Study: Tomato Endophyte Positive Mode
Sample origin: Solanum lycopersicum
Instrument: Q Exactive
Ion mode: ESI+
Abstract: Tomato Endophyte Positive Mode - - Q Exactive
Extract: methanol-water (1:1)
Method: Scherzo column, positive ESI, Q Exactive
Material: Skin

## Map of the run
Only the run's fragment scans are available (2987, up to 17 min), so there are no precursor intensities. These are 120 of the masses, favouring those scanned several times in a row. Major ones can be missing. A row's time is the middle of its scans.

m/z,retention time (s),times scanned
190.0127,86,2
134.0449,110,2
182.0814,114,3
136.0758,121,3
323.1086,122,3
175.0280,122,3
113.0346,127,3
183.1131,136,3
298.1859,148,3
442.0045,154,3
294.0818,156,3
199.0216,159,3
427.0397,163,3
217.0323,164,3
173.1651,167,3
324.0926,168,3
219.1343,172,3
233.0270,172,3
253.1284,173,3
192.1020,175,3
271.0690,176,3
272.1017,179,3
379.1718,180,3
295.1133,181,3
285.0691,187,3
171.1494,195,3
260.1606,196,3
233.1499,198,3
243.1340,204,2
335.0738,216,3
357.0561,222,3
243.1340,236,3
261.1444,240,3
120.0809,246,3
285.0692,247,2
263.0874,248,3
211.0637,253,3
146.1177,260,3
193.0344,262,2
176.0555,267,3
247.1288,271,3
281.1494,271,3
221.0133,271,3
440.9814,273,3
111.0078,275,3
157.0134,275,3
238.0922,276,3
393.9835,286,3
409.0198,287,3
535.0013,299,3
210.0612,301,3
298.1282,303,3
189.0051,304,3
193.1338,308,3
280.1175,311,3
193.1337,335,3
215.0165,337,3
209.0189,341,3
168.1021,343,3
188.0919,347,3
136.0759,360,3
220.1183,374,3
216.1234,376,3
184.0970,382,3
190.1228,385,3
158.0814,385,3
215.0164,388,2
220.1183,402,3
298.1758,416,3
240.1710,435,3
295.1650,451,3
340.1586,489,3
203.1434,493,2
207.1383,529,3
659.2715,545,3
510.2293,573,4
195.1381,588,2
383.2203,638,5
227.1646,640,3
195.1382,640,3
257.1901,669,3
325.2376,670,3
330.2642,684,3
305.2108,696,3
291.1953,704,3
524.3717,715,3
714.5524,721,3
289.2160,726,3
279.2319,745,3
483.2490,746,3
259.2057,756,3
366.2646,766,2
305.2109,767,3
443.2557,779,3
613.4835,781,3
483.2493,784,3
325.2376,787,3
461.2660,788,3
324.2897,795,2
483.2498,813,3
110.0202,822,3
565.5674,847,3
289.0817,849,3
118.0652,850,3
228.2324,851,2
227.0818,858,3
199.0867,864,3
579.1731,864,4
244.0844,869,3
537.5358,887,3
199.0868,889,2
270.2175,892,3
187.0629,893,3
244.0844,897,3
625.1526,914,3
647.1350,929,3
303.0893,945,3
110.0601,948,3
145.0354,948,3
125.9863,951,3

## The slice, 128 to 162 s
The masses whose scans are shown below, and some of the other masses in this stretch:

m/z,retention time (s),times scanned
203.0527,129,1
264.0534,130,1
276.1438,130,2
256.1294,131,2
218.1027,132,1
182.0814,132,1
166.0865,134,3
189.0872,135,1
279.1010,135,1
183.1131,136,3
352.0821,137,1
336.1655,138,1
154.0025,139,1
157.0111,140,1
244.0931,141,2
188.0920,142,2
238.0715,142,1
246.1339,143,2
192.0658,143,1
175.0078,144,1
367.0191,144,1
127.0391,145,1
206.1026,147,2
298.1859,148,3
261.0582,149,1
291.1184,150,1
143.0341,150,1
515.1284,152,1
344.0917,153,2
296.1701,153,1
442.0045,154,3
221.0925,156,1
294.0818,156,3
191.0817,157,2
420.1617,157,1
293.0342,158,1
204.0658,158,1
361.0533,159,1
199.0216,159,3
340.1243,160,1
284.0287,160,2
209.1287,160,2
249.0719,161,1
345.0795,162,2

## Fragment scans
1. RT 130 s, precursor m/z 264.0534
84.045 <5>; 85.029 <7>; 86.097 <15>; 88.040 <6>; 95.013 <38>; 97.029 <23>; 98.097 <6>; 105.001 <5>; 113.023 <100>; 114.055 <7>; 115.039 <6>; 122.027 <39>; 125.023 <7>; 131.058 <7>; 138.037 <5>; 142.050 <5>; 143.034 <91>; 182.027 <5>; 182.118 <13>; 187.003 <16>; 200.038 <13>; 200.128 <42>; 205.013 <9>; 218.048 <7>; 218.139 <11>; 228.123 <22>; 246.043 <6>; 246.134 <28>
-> Best ion formula, uncertain: C9H14NO6S+. (p = 0.72).
Peaks: 246.043 C9H12NO5S+ (H2O lost) | 218.048 C8H12NO4S+ (CH2O2 lost) | 200.038 C8H10NO3S+ (CH2O2 + H2O lost) | 182.027 C8H8NO2S+ | 143.034 C6H7O4+ | 142.050 C6H8NO3+ | 138.037 C7H8NS+ | 125.023 C6H5O3+ | 122.027 C3H8NO2S+ | 115.039 C5H7O3+ | 114.055 C5H8NO2+ | 113.023 C5H5O3+ | 105.001 C3H5O2S+ | 98.097 C6H12N+ | 97.029 C5H5O2+ | 95.013 C5H3O2+ | 88.040 C3H6NO2+ | 86.097 C5H12N+ | 85.029 C4H5O2+ | 84.045 C4H6NO+

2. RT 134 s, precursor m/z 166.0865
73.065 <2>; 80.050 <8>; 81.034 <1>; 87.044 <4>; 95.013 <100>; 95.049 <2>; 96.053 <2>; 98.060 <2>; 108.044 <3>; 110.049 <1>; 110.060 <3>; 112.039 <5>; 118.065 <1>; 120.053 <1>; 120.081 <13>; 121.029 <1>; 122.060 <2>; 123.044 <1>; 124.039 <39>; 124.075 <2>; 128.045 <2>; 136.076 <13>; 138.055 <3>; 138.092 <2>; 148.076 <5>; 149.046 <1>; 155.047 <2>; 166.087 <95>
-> Ion formula C9H12NO2+; adduct and structure open. (p = 0.99). Likely class: Furans.
Peaks: 166.087 precursor | 148.076 C9H10NO+ (H2O lost) | 136.076 C8H10NO+ (CH2O lost) | 124.039 C6H6NO2+ (C3H6 lost) | 120.081 C8H10N+ (CH2O2 lost) | 112.039 C5H6NO2+ (C4H6 lost) | 95.013 C5H3O2+ (C4H9N lost) | 80.050 C5H6N+ (C4H6O2 lost)

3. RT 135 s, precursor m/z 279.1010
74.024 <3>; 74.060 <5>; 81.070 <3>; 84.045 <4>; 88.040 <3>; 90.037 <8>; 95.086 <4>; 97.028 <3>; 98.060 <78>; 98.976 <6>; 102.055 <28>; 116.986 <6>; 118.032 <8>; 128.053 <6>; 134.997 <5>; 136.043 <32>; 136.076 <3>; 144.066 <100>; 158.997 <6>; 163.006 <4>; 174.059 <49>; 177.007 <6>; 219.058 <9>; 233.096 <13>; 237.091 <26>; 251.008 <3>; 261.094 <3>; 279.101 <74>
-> Likely formula C10H18N2O5S ([M+H]+, ion C10H19N2O5S+). (p = 0.99). Likely class: Carboxylic acids and derivatives.
Possible structures for C10H18N2O5S [M+H]+ (probability): CC(=O)NC(CCSCCC(N)C(=O)O)C(=O)O (in silico) (0.17) | other (0.83)
Peaks: 279.101 precursor | 237.091 C8H17N2O4S+ (C2H2O lost) | 233.096 C9H17N2O3S+ (CH2O2 lost) | 174.059 C7H12NO2S+ | 144.066 C6H10NO3+ | 136.043 C4H10NO2S+ | 128.053 C6H10NS+ | 118.032 C4H8NOS+ | 102.055 C4H8NO2+ | 98.976 H3O4S+ | 98.060 C5H8NO+ | 90.037 C3H8NS+ | 74.060 C3H8NO+

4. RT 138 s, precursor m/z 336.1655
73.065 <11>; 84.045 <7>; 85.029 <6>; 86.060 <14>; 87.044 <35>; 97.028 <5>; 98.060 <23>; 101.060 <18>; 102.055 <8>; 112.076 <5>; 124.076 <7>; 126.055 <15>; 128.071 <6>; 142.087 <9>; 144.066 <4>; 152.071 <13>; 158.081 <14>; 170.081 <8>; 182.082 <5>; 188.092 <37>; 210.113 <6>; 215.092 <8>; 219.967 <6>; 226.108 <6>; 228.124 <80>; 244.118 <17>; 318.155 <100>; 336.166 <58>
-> Likely formula C14H25NO8 ([M+H]+, ion C14H26NO8+). (p = 0.80).
Peaks: 336.166 precursor | 318.155 C14H24NO7+ (H2O lost) | 244.118 C11H18NO5+ (C3H8O3 lost) | 228.124 C11H18NO4+ | 226.108 C11H16NO4+ | 215.092 C10H15O5+ | 210.113 C11H16NO3+ | 188.092 C8H14NO4+ | 182.082 C9H12NO3+ | 170.081 C8H12NO3+ | 158.081 C7H12NO3+ | 152.071 C8H10NO2+ | 144.066 C6H10NO3+ | 142.087 C7H12NO2+ | 128.071 C6H10NO2+ | 126.055 C6H8NO2+ | 124.076 C7H10NO+ | 112.076 C6H10NO+ | 102.055 C4H8NO2+ | 101.060 C5H9O2+ | 98.060 C5H8NO+ | 97.028 C5H5O2+ | 87.044 C4H7O2+ | 86.060 C4H8NO+ | 85.029 C4H5O2+ | 84.045 C4H6NO+ | 73.065 C4H9O+

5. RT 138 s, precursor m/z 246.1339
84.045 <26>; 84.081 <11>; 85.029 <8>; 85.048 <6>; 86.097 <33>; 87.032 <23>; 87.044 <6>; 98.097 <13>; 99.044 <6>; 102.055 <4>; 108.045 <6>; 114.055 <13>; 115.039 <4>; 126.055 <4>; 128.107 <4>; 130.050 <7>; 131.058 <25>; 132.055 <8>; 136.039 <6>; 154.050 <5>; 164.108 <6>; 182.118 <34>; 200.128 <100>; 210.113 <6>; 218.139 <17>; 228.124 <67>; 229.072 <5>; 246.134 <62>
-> Ion formula C11H20NO5+; adduct and structure open. (p = 1.00). Likely class: Carboxylic acids and derivatives.
Peaks: 246.134 precursor | 228.124 C11H18NO4+ (H2O lost) | 218.139 C10H20NO4+ (CO lost) | 210.113 C11H16NO3+ (2 H2O lost) | 200.128 C10H18NO3+ (CH2O2 lost) | 182.118 C10H16NO2+ (CH2O2 + H2O lost) | 164.108 C10H14NO+ | 130.050 C5H8NO3+ | 128.107 C7H14NO+ | 126.055 C6H8NO2+ | 115.039 C5H7O3+ | 114.055 C5H8NO2+ | 108.045 C6H6NO+ | 102.055 C4H8NO2+ | 99.044 C5H7O2+ | 98.097 C6H12N+ | 87.044 C4H7O2+ | 86.097 C5H12N+ | 85.029 C4H5O2+ | 84.081 C5H10N+ | 84.045 C4H6NO+

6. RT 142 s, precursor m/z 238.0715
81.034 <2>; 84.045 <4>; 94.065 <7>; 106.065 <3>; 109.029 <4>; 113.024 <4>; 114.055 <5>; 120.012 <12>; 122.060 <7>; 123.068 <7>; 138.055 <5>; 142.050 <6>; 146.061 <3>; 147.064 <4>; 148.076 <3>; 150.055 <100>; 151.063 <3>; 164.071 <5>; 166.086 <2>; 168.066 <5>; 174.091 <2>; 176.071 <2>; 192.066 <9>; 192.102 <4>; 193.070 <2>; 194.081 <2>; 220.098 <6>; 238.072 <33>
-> Likely formula C11H11NO5 ([M+H]+, ion C11H12NO5+). (p = 0.83).
Peaks: 238.072 precursor | 192.066 C10H10NO3+ (CH2O2 lost) | 168.066 C8H10NO3+ (C3H2O2 lost) | 164.071 C9H10NO2+ (C2H2O3 lost) | 150.055 C8H8NO2+ (C3H4O3 lost) | 142.050 C6H8NO3+ (C5H4O2 lost) | 138.055 C7H8NO2+ | 122.060 C7H8NO+ | 114.055 C5H8NO2+ | 113.024 C5H5O3+ | 94.065 C6H8N+

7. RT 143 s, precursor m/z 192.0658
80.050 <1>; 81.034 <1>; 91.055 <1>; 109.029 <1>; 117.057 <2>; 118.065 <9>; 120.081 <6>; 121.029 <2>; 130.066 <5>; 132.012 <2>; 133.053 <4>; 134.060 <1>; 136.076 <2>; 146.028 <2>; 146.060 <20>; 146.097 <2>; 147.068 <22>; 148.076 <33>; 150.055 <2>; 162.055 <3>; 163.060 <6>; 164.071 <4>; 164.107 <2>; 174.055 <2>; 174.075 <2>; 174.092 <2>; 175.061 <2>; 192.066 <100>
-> Ion formula C10H10NO3+; adduct and structure open. (p = 0.99).
Peaks: 192.066 precursor | 174.055 C10H8NO2+ (H2O lost) | 164.071 C9H10NO2+ (CO lost) | 162.055 C9H8NO2+ (CH2O lost) | 150.055 C8H8NO2+ (C2H2O lost) | 148.076 C9H10NO+ (CO2 lost) | 147.068 C9H9NO+• | 146.060 C9H8NO+ (CH2O2 lost) | 136.076 C8H10NO+ (C2O2 lost) | 134.060 C8H8NO+ (C2H2O2 lost) | 133.053 C8H7NO+• | 130.066 C9H8N+ (CH2O3 lost) | 121.029 C7H5O2+ (C3H5NO lost) | 120.081 C8H10N+ (C2O3 lost) | 118.065 C8H8N+ (C2H2O3 lost) | 109.029 C6H5O2+ (C4H5NO lost) | 91.055 C7H7+ | 81.034 C5H5O+ | 80.050 C5H6N+

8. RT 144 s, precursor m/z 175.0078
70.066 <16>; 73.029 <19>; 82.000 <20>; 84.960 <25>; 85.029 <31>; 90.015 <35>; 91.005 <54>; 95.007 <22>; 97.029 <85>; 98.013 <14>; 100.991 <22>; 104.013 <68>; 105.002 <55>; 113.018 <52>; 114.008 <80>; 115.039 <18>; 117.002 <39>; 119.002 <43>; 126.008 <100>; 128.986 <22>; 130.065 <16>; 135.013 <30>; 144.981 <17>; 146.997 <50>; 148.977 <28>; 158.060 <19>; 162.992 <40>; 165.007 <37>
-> Small ions: 115.039 C5H7O3+, 97.029 C5H5O2+, 85.029 C4H5O2+, 73.029 C3H5O2+. Formula: undetermined. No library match.

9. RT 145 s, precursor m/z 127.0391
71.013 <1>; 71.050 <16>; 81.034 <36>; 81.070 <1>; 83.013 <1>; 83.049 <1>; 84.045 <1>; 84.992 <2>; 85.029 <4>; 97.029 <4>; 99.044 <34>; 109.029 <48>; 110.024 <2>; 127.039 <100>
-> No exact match. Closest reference: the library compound, Cc1cc(O)c(C)o1 ([M+H]+ 113.0597), shifted by +13.9793 (+O -H2). Likely C6H6O3, observed as [M+H]+. Likely change: CH2 oxidized to a carbonyl. The link is tentative.
Peaks: 127.039 precursor | 109.029 C6H5O2+ (H2O lost) | 99.044 C5H7O2+ (CO lost) | 85.029 C4H5O2+ (C2H2O lost) | 84.992 C3HO3+ (C3H6 lost) | 83.013 C4H3O2+ (C2H4O lost) | 81.034 C5H5O+ (CH2O2 lost) | 71.050 C4H7O+ (C2O2 lost) | 71.013 C3H3O2+ (C3H4O lost)

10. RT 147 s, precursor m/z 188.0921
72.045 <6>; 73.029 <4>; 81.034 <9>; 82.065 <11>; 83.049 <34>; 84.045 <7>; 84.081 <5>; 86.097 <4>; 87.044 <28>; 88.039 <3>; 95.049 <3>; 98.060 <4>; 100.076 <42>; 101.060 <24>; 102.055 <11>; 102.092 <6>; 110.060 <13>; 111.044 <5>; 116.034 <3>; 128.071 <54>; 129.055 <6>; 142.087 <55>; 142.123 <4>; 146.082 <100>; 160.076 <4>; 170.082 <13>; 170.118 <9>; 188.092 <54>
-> Ion formula C8H14NO4+; adduct and structure open. (p = 0.99).
Peaks: 188.092 precursor | 170.082 C8H12NO3+ (H2O lost) | 146.082 C6H12NO3+ (C2H2O lost) | 142.087 C7H12NO2+ (CH2O2 lost) | 129.055 C6H9O3+ (C2H5NO lost) | 128.071 C6H10NO2+ (C2H4O2 lost) | 111.044 C6H7O2+ (C2H7NO2 lost) | 110.060 C6H8NO+ (C2H6O3 lost) | 102.092 C5H12NO+ (C3H2O3 lost) | 102.055 C4H8NO2+ (C4H6O2 lost) | 101.060 C5H9O2+ (C3H5NO2 lost) | 100.076 C5H10NO+ (C3H4O3 lost) | 87.044 C4H7O2+ | 84.081 C5H10N+ | 84.045 C4H6NO+ | 83.049 C5H7O+ | 82.065 C5H8N+ | 81.034 C5H5O+ | 72.045 C3H6NO+

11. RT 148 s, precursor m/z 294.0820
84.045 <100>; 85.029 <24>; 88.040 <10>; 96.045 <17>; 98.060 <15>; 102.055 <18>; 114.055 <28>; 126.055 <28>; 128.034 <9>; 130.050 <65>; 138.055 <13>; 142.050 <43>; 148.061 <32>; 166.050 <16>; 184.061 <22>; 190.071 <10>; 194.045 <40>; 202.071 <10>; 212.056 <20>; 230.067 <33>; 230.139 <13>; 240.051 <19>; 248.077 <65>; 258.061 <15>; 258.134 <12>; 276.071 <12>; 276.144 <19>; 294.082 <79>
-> Best formula C10H15NO9 as [M+H]+; not identified further.
Peaks: 294.082 precursor | 276.071 C10H14NO8+ (H2O lost) | 258.061 C10H12NO7+ (2 H2O lost) | 248.077 C9H14NO7+ (CH2O2 lost) | 240.051 C10H10NO6+ (3 H2O lost) | 230.067 C9H12NO6+ (CH2O2 + H2O lost) | 212.056 C9H10NO5+ | 202.071 C8H12NO5+ (C2H4O4 lost) | 194.045 C9H8NO4+ | 190.071 C7H12NO5+ | 184.061 C8H10NO4+ | 166.050 C8H8NO3+ | 148.061 C5H10NO4+ | 142.050 C6H8NO3+ | 138.055 C7H8NO2+ | 130.050 C5H8NO3+ | 128.034 C5H6NO3+ | 126.055 C6H8NO2+ | 114.055 C5H8NO2+ | 102.055 C4H8NO2+ | 98.060 C5H8NO+ | 96.045 C5H6NO+ | 88.040 C3H6NO2+ | 85.029 C4H5O2+ | 84.045 C4H6NO+

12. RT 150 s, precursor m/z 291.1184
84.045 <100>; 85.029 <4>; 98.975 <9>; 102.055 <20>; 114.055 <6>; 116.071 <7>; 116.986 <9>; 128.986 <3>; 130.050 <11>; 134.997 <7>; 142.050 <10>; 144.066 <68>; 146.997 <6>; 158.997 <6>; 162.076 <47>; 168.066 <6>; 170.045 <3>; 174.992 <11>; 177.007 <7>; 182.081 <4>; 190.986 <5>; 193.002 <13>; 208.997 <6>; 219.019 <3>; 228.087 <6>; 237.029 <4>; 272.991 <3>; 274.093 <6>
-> Likely formula C11H18N2O7 ([M+H]+, ion C11H19N2O7+). (p = 0.98). Likely class: Carboxylic acids and derivatives.
Possible structures for C11H18N2O7 [M+H]+ (probability): COC(=O)C(CCC(=O)O)NC(=O)CCC(N)C(=O)O (in silico) (0.12) | other (0.88)
Peaks: 274.093 C11H16NO7+ (NH3 lost) | 228.087 C10H14NO5+ (CH5NO2 lost) | 182.081 C9H12NO3+ | 168.066 C8H10NO3+ | 162.076 C6H12NO4+ | 144.066 C6H10NO3+ | 142.050 C6H8NO3+ | 130.050 C5H8NO3+ | 116.071 C5H10NO2+ | 114.055 C5H8NO2+ | 102.055 C4H8NO2+ | 85.029 C4H5O2+ | 84.045 C4H6NO+

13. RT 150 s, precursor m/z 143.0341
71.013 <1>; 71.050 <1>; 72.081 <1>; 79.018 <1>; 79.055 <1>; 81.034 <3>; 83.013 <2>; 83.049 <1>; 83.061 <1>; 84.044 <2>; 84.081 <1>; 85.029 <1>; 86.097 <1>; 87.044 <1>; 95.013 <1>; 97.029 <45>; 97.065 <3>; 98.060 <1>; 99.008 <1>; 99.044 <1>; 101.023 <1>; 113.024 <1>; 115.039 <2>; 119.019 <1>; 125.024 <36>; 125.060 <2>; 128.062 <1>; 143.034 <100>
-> Likely formula C6H6O4 ([M+H]+, ion C6H7O4+). (p = 0.73).
Peaks: 143.034 precursor | 125.024 C6H5O3+ (H2O lost) | 115.039 C5H7O3+ (CO lost) | 97.029 C5H5O2+ (CH2O2 lost) | 83.013 C4H3O2+ (C2H4O2 lost) | 81.034 C5H5O+ (CH2O3 lost)

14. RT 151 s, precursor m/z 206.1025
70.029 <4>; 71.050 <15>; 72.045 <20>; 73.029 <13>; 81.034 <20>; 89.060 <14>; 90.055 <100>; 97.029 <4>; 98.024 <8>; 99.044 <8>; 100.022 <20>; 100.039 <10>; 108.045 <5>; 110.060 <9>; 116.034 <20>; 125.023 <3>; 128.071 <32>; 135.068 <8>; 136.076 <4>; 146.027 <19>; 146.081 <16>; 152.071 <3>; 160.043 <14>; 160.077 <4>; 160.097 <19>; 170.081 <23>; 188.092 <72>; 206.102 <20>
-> Likely formula C8H15NO5 ([M+H]+, ion C8H16NO5+). (p = 0.99).
Possible structures for C8H15NO5 [M+H]+ (probability): 3-[(2,3-dihydroxy-3-methylbutanoyl)amino]propanoic acid, CC(C)(O)C(O)C(=O)NCCC(=O)O (0.31) | 3-[(2,4-dihydroxy-3-methylbutanoyl)amino]propanoic acid, CC(CO)C(O)C(=O)NCCC(=O)O (0.04) | other (0.65)
Peaks: 206.102 precursor | 188.092 C8H14NO4+ (H2O lost) | 170.081 C8H12NO3+ (2 H2O lost) | 160.097 C7H14NO3+ (CH2O2 lost) | 146.081 C6H12NO3+ (C2H4O2 lost) | 128.071 C6H10NO2+ (C2H6O3 lost) | 116.034 C4H6NO3+ (C4H10O2 lost) | 110.060 C6H8NO+ | 108.045 C6H6NO+ | 100.039 C4H6NO2+ | 99.044 C5H7O2+ | 98.024 C4H4NO2+ | 97.029 C5H5O2+ | 90.055 C3H8NO2+ | 89.060 C4H9O2+ | 81.034 C5H5O+ | 73.029 C3H5O2+ | 72.045 C3H6NO+ | 71.050 C4H7O+ | 70.029 C3H4NO+

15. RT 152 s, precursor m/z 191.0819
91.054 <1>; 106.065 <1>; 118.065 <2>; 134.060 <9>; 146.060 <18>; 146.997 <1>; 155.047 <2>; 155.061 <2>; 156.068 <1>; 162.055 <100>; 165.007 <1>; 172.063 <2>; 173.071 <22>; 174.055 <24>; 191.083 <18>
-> Likely formula C10H10N2O2 ([M+H]+, ion C10H11N2O2+). (p = 0.88).
Peaks: 191.083 precursor | 174.055 C10H8NO2+ (NH3 lost) | 173.071 C10H9N2O+ (H2O lost) | 162.055 C9H8NO2+ (CH3N lost) | 146.060 C9H8NO+ (CH3NO lost) | 134.060 C8H8NO+ (C2H3NO lost)

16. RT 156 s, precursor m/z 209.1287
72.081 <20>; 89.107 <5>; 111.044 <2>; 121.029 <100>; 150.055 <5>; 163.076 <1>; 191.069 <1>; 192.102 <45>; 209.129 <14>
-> Ion formula C11H17N2O2+; adduct and structure open. (p = 1.00). Likely class: Benzene and substituted derivatives.
Peaks: 209.129 precursor | 192.102 C11H14NO2+ (NH3 lost) | 150.055 C8H8NO2+ (C3H9N lost) | 121.029 C7H5O2+ (C4H12N2 lost) | 89.107 C4H13N2+ | 72.081 C4H10N+

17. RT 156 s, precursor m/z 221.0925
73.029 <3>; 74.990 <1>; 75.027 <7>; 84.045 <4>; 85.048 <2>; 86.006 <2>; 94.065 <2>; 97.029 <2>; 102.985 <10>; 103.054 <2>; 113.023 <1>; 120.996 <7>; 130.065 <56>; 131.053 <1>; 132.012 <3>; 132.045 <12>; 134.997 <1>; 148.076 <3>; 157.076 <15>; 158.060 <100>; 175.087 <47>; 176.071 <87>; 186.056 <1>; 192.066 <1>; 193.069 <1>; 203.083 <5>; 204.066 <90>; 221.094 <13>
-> Tentatively Oxindolylalanine, NC(CC1C(=O)Nc2ccccc21)C(=O)O (C11H12N2O3, [M+H]+). (p = 0.60).
Possible structures for C11H12N2O3 [M+H]+ (probability): Oxindolylalanine, NC(CC1C(=O)Nc2ccccc21)C(=O)O (0.60) | 2-amino-3-(5-hydroxy-1H-indol-4-yl)propanoic acid, NC(Cc1c(O)ccc2[nH]ccc12)C(=O)O (0.04) | 3-(4-oxo-2,3-dihydro-1H-quinazolin-2-yl)propanoic acid, O=C(O)CCC1NC(=O)c2ccccc2N1 (0.03) | other (0.33)
Peaks: 221.094 precursor | 204.066 C11H10NO3+ (NH3 lost) | 203.083 C11H11N2O2+ (H2O lost) | 176.071 C10H10NO2+ (CH3NO lost) | 175.087 C10H11N2O+ (CH2O2 lost) | 158.060 C10H8NO+ (CH5NO2 lost) | 157.076 C10H9N2+ (CH2O2 + H2O lost) | 132.045 C8H6NO+ (C3H7NO2 lost) | 130.065 C9H8N+ (C2H5NO3 lost)

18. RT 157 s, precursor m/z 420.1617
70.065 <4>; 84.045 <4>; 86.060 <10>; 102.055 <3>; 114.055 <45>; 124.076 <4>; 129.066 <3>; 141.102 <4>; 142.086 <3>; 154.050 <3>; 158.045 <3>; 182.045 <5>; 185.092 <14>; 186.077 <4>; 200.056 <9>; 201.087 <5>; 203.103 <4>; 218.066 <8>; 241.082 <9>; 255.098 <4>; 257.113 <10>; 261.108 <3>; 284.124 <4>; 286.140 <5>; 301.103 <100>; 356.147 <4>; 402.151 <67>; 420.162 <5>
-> Likely formula C16H25N3O10 ([M+H]+, ion C16H26N3O10+). (p = 0.95). Likely class: Carboxylic acids and derivatives.
Peaks: 420.162 precursor | 402.151 C16H24N3O9+ (H2O lost) | 356.147 C15H22N3O7+ (CH2O2 + H2O lost) | 301.103 C12H17N2O7+ | 286.140 C12H20N3O5+ | 257.113 C11H17N2O5+ | 241.082 C10H13N2O5+ | 218.066 C8H12NO6+ | 201.087 C8H13N2O4+ | 200.056 C8H10NO5+ | 186.077 C8H12NO4+ | 185.092 C8H13N2O3+ | 182.045 C8H8NO4+ | 114.055 C5H8NO2+ | 86.060 C4H8NO+

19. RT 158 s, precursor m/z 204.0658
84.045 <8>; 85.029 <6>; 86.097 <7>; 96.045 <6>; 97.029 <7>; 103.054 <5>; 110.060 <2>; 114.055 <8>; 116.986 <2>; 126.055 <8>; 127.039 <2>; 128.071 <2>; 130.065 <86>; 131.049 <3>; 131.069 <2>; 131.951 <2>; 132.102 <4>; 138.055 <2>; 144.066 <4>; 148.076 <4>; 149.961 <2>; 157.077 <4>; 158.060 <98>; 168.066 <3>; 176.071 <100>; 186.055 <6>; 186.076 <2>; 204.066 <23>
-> Comes out with scan 17, and the two masses fit one molecule, C11H12N2O3, as [M+H]+ there and [M+H-NH3]+ here. That would make the ion C11H10NO3+.
Peaks: 204.066 precursor | 186.055 C11H8NO2+ (H2O lost) | 176.071 C10H10NO2+ (CO lost) | 158.060 C10H8NO+ (CH2O2 lost) | 148.076 C9H10NO+ (C2O2 lost) | 130.065 C9H8N+ (C2H2O3 lost) | 103.054 C8H7+ | 97.029 C5H5O2+ | 96.045 C5H6NO+ | 85.029 C4H5O2+ | 84.045 C4H6NO+

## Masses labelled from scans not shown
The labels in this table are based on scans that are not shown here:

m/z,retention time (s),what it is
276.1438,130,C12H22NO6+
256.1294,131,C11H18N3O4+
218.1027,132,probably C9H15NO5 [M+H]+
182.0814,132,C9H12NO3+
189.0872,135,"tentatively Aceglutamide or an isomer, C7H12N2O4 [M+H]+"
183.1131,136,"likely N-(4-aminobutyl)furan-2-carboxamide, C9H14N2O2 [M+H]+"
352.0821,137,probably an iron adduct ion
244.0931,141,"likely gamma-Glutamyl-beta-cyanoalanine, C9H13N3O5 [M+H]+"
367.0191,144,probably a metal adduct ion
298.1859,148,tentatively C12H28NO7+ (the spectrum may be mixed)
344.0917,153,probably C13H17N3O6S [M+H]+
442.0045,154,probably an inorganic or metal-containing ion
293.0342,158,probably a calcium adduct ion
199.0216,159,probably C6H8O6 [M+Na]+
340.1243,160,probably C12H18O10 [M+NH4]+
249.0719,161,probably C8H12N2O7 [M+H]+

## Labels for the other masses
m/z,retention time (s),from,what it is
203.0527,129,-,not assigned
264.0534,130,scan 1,tentatively C9H14NO6S+
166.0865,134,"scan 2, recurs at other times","C9H12NO2+ (perhaps background, or a peak's tail)"
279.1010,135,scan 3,probably C10H18N2O5S [M+H]+
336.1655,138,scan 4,probably C14H25NO8 [M+H]+
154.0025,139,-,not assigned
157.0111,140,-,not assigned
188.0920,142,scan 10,C8H14NO4+
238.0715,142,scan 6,probably C11H11NO5 [M+H]+
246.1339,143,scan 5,C11H20NO5+
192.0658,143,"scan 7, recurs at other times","C10H10NO3+ (perhaps background, or a peak's tail)"
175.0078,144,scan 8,not assigned
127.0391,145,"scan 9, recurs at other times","probably C6H6O3 [M+H]+ (perhaps background, or a peak's tail)"
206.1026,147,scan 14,probably C8H15NO5 [M+H]+
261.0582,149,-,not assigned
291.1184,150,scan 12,probably C11H18N2O7 [M+H]+
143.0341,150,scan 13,probably C6H6O4 [M+H]+
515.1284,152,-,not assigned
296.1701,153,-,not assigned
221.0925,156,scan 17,"tentatively Oxindolylalanine, C11H12N2O3 [M+H]+"
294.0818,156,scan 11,probably C10H15NO9 [M+H]+
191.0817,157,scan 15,probably C10H10N2O2 [M+H]+
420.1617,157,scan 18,probably C16H25N3O10 [M+H]+
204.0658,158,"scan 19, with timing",probably [M+H-NH3]+ of the molecule that gives 221.0925 (tentatively Oxindolylalanine)
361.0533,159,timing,probably [M+K]+ of the molecule that gives 340.1243 (C12H18O10)
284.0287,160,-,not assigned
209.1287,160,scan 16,C11H17N2O2+
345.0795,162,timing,probably [M+Na]+ of the molecule that gives 340.1243 (C12H18O10)

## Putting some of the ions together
- At 156 s, 2 masses probably come from one molecule, tentatively Oxindolylalanine (C11H12N2O3): 221.0925 [M+H]+ and 204.0658 [M+H-NH3]+.
- At 160 s, 3 masses probably come from one molecule, C12H18O10: 340.1243 [M+NH4]+, 345.0795 [M+Na]+ and 361.0533 [M+K]+.